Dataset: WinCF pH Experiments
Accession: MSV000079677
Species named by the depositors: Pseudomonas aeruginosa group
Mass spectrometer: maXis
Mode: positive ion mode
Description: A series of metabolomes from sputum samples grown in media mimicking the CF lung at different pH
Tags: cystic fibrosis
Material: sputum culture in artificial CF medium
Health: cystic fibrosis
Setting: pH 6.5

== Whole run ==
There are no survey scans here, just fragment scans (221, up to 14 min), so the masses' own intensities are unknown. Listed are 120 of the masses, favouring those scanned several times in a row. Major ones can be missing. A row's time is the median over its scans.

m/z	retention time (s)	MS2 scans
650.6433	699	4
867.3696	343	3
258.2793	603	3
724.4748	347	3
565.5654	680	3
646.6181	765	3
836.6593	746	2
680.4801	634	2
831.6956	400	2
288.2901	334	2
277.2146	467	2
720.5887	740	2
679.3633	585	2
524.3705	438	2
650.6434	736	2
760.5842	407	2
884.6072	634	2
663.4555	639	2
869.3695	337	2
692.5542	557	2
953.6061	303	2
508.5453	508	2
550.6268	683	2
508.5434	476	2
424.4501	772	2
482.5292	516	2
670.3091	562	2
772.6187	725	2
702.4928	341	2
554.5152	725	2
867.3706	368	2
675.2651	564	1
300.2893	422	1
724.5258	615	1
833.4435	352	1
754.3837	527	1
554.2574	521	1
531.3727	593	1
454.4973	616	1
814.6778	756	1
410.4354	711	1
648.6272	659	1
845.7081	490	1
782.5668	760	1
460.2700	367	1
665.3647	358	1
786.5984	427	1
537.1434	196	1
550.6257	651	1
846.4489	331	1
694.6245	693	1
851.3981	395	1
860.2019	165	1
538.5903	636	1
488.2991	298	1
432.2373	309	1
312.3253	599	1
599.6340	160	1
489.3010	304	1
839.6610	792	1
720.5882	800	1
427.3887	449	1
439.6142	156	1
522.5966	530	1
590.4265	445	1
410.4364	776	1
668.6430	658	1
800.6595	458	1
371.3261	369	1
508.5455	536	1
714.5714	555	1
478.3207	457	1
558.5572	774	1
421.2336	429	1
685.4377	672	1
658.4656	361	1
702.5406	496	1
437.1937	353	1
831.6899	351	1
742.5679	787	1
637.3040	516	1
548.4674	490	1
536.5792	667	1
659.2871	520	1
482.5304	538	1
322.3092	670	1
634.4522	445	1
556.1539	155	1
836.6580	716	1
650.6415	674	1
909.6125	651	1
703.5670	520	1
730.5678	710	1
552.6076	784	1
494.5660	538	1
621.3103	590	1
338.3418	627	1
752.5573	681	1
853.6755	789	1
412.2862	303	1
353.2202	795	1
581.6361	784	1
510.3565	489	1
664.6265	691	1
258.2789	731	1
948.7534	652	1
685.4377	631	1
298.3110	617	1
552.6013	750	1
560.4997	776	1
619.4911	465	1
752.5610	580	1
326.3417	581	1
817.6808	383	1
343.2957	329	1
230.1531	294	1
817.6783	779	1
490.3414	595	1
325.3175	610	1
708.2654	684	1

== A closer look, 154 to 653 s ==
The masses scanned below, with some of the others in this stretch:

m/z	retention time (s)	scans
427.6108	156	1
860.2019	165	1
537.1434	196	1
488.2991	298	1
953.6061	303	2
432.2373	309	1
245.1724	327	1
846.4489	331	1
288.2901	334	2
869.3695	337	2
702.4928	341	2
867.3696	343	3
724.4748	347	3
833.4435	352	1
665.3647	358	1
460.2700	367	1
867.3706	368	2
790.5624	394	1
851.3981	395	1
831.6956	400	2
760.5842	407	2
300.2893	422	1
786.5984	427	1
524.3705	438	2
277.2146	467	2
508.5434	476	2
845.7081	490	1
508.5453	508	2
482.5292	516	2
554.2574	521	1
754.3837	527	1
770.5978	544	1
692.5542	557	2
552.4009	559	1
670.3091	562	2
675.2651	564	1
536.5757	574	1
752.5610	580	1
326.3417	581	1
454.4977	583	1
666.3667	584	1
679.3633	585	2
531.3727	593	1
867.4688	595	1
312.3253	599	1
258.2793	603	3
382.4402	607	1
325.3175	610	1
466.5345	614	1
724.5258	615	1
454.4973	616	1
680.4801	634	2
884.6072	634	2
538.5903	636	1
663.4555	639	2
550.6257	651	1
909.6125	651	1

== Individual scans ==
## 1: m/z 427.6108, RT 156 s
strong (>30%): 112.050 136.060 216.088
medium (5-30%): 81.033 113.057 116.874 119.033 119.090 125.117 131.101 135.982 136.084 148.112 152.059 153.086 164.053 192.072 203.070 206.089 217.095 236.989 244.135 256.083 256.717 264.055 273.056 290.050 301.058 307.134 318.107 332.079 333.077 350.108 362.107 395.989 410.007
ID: Small ions: 148.112 C10H14N+, 112.050 C4H6N3O+.

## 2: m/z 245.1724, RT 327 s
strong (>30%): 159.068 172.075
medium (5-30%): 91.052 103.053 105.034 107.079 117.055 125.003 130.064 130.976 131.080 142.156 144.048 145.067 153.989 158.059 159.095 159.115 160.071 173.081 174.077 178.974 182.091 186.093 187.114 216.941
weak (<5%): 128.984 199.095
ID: Unknown.

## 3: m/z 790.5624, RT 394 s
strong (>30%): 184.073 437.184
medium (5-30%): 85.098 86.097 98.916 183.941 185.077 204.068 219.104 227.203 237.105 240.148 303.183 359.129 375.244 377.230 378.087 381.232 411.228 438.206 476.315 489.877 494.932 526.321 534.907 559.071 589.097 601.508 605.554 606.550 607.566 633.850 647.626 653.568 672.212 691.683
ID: Tentatively the lipid PC 34:2;O2 (C42H81NO10P, [M]+).
Fragment ions:
- 653.568 = C40H77O6+
- 607.566 = C39H75O4+
- 605.554 = C39H73O4+
- 476.315 = C24H47NO6P+
- 411.228 = C22H36O5P+
- 377.230 = C22H33O5+
- 303.183 = C18H25NO3+•
- 219.104 = C16H13N+•
- 86.097 = C5H12N+

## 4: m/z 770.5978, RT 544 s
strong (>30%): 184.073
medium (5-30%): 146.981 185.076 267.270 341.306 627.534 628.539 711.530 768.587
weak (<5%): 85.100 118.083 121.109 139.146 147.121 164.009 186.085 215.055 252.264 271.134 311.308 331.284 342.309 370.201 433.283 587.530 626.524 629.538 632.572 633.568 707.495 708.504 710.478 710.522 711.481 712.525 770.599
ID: Tentative composition C42H86NNaO7P+. This ion alone may not settle the call.
Fragment ions:
- 770.599 = C42H86NNaO7P+ precursor
- 711.530 = C39H77NaO7P+
- 632.572 = C37H79NO4P+
- 341.306 = C21H41O3+
- 146.981 = C2H5NaO4P+

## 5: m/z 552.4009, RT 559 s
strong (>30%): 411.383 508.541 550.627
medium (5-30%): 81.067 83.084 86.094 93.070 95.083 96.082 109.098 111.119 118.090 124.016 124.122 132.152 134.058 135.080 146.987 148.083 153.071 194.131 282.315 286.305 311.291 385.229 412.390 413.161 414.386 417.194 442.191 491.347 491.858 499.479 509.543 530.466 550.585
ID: Tentative composition C28H59NO7P+.

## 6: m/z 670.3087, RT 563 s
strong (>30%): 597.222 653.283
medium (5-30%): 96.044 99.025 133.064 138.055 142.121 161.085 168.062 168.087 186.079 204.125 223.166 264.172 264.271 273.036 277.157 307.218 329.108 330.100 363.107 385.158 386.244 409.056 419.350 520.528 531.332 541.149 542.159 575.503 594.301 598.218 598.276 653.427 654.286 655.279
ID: Formula candidates: C38H44N3O8+ 0.22. Neutral losses: NH3 to 653.283.

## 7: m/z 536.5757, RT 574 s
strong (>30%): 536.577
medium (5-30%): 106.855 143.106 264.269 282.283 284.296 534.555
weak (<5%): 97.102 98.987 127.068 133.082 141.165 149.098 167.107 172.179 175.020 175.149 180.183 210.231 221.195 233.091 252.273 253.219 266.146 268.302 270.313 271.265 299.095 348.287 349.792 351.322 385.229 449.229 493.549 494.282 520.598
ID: Tentative composition C36H74NO+.

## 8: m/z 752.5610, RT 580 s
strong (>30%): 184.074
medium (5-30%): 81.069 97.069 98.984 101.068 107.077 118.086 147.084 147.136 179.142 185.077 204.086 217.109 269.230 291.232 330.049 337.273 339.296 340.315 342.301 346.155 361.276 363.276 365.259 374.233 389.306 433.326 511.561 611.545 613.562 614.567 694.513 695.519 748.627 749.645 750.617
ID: Tentative composition C43H79NO7P+. Likely class: Glycerophospholipids.
Fragment ions:
- 694.513 = C40H73NO6P+
- 389.306 = C25H41O3+
- 374.233 = C22H32NO4+
- 346.155 = C19H25NO3P+
- 342.301 = C20H40NO3+
- 337.273 = C21H37O3+
- 291.232 = C19H31O2+
- 179.142 = C12H19O+
- 118.086 = C5H12NO2+
- 98.984 = H4O4P+
- 81.069 = C6H9+

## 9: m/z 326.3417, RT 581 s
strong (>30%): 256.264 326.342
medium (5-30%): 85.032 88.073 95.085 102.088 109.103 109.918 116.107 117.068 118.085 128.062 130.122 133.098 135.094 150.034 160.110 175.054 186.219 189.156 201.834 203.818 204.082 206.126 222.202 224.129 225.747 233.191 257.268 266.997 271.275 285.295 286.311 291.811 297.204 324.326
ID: Likely amylamine-C16:0, CCCCCCCCCCCCCCCC(=O)NCCCCC or a close isomer (C21H43NO, [M+H]+).
Fragment ions:
- 326.342 = C21H44NO+ precursor
- 286.311 = C18H40NO+
- 256.264 = C16H34NO+
- 130.122 = C7H16NO+
- 116.107 = C6H14NO+
- 95.085 = C7H11+
Structure candidates for C21H43NO [M+H]+, most likely first:
- amylamine-C16:0, CCCCCCCCCCCCCCCC(=O)NCCCCC 0.12
- N-(3-methylbutyl)hexadecanamide, CCCCCCCCCCCCCCCC(=O)NCCC(C)C 0.04
- something else 0.84

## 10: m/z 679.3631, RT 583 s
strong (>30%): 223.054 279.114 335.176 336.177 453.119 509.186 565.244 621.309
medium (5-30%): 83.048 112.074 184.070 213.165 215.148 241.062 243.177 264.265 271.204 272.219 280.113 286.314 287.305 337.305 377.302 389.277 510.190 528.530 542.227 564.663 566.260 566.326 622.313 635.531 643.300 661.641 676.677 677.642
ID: Tentative composition C35H57N2O7P2+. This ion alone may not settle the call.
Fragment ions:
- 621.309 = C33H51O7P2+
- 566.260 = C32H42NO4P2+
- 565.244 = C29H43O7P2+
- 542.227 = C25H40N2O7P2+•
- 509.186 = C25H35O7P2+
- 287.305 = C17H39N2O+
- 279.114 = C15H20O3P+
- 241.062 = C11H14O4P+

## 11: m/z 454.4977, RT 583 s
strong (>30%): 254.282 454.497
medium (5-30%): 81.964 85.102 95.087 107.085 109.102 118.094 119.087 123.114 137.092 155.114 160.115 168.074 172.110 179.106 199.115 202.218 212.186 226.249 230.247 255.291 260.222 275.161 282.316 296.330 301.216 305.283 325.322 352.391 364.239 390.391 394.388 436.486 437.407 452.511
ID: Tentative composition C30H64NO+. Much of the strong signal is not assigned to this ion.

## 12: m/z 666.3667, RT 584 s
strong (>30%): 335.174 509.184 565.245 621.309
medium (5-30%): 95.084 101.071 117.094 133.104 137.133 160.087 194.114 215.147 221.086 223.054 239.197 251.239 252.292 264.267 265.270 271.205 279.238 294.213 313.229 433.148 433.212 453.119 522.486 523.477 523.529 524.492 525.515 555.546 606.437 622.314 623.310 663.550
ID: Neutral losses: C2H7N to 621.309. Small ions: 137.133 C10H17+, 101.071 C4H9N2O+.

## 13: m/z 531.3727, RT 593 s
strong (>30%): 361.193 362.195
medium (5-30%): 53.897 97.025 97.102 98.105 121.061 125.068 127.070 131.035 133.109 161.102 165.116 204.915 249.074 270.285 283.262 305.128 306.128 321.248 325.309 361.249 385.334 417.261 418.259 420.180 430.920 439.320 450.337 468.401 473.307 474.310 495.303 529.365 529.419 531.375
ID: Small ions: 97.102 C7H13+.

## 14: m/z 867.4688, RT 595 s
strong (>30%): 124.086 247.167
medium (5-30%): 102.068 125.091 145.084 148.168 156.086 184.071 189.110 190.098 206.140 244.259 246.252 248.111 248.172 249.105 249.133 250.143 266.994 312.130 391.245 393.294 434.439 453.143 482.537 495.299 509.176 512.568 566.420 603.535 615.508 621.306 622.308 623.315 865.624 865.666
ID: Small ions: 124.086 C6H10N3+.

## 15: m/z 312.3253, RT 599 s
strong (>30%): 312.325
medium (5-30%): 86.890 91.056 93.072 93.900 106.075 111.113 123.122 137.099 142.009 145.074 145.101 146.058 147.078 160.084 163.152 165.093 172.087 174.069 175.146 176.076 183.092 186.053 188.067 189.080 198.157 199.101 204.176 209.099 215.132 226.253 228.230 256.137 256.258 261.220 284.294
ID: Tentative composition C20H42NO+. A better scan would help confirm this.

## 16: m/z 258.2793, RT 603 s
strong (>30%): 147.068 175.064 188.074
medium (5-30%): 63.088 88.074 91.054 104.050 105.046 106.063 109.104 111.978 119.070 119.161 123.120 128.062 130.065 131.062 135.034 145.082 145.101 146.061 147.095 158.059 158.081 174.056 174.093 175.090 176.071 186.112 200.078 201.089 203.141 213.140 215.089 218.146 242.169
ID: Tentative composition C16H36NO+. Much of the strong signal is not assigned to this ion.

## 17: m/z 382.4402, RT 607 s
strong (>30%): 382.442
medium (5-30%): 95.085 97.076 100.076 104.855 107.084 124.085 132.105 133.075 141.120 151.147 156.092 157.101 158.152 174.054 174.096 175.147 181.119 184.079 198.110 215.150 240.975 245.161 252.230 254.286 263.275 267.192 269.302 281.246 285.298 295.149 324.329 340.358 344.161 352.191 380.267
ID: Tentative composition C26H56N+. Much of the strong signal is not assigned to this ion.

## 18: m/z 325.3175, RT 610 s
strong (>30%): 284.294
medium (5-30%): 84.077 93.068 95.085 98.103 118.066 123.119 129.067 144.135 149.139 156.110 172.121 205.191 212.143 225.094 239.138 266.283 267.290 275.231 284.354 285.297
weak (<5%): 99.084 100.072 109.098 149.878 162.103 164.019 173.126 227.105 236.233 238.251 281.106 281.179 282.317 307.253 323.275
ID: Small ions: 118.066 C8H8N+, 95.085 C7H11+.

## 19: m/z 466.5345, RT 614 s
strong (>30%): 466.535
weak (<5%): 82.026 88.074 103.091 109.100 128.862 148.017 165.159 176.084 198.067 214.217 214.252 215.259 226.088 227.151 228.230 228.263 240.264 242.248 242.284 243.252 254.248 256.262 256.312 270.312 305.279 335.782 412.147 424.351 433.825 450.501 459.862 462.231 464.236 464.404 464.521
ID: Tentative composition C32H68N+.

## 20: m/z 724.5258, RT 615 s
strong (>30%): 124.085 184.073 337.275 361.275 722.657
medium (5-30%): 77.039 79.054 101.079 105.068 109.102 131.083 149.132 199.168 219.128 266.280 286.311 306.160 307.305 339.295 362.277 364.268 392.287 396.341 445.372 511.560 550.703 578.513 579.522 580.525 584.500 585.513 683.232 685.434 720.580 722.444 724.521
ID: Tentative composition C41H75NO7P+.

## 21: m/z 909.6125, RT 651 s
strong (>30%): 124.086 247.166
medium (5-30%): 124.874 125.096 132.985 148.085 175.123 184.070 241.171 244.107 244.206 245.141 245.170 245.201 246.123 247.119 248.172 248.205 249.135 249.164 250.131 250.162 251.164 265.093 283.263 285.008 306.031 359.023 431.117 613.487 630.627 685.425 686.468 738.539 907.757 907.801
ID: Small ions: 125.096 C8H13O+, 124.086 C6H10N3+.

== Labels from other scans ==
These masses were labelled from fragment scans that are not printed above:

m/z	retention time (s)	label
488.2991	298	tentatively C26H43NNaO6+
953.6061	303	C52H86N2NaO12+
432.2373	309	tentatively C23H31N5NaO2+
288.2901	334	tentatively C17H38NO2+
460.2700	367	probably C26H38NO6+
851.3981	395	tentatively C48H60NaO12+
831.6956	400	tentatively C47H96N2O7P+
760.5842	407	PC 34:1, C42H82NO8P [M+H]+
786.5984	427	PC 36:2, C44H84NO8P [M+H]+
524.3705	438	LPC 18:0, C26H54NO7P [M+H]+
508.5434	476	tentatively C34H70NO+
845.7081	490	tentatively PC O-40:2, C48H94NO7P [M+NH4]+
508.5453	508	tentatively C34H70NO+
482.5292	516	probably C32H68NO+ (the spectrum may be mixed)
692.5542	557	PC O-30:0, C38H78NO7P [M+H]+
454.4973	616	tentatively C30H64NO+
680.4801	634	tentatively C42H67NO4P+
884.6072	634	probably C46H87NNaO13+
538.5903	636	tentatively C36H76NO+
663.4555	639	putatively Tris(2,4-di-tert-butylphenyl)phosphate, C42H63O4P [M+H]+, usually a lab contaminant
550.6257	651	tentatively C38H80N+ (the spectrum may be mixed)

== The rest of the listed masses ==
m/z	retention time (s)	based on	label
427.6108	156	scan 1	unlabelled
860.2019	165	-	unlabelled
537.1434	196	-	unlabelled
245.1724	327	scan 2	unlabelled
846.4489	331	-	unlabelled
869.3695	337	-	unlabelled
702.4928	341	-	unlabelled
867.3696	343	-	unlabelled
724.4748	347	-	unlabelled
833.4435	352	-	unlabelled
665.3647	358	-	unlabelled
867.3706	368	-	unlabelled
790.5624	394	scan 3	tentatively PC 34:2;O2, C42H81NO10P [M]+
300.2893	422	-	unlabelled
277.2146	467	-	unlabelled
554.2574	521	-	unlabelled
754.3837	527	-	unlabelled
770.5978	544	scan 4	tentatively C42H86NNaO7P+
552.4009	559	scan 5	tentatively C28H59NO7P+
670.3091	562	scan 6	unlabelled
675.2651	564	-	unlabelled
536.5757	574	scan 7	tentatively C36H74NO+
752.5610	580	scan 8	tentatively C43H79NO7P+
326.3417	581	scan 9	likely amylamine-C16:0 or an isomer, C21H43NO [M+H]+, usually a lab contaminant
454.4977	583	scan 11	tentatively C30H64NO+ (the spectrum may be mixed)
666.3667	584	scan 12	unlabelled
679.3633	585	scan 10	tentatively C35H57N2O7P2+
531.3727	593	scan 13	unlabelled
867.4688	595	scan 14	unlabelled
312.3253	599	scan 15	tentatively C20H42NO+
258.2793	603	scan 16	tentatively C16H36NO+ (the spectrum may be mixed)
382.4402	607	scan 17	tentatively C26H56N+ (the spectrum may be mixed)
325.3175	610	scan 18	unlabelled
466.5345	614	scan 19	tentatively C32H68N+
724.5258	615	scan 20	tentatively C41H75NO7P+
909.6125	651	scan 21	unlabelled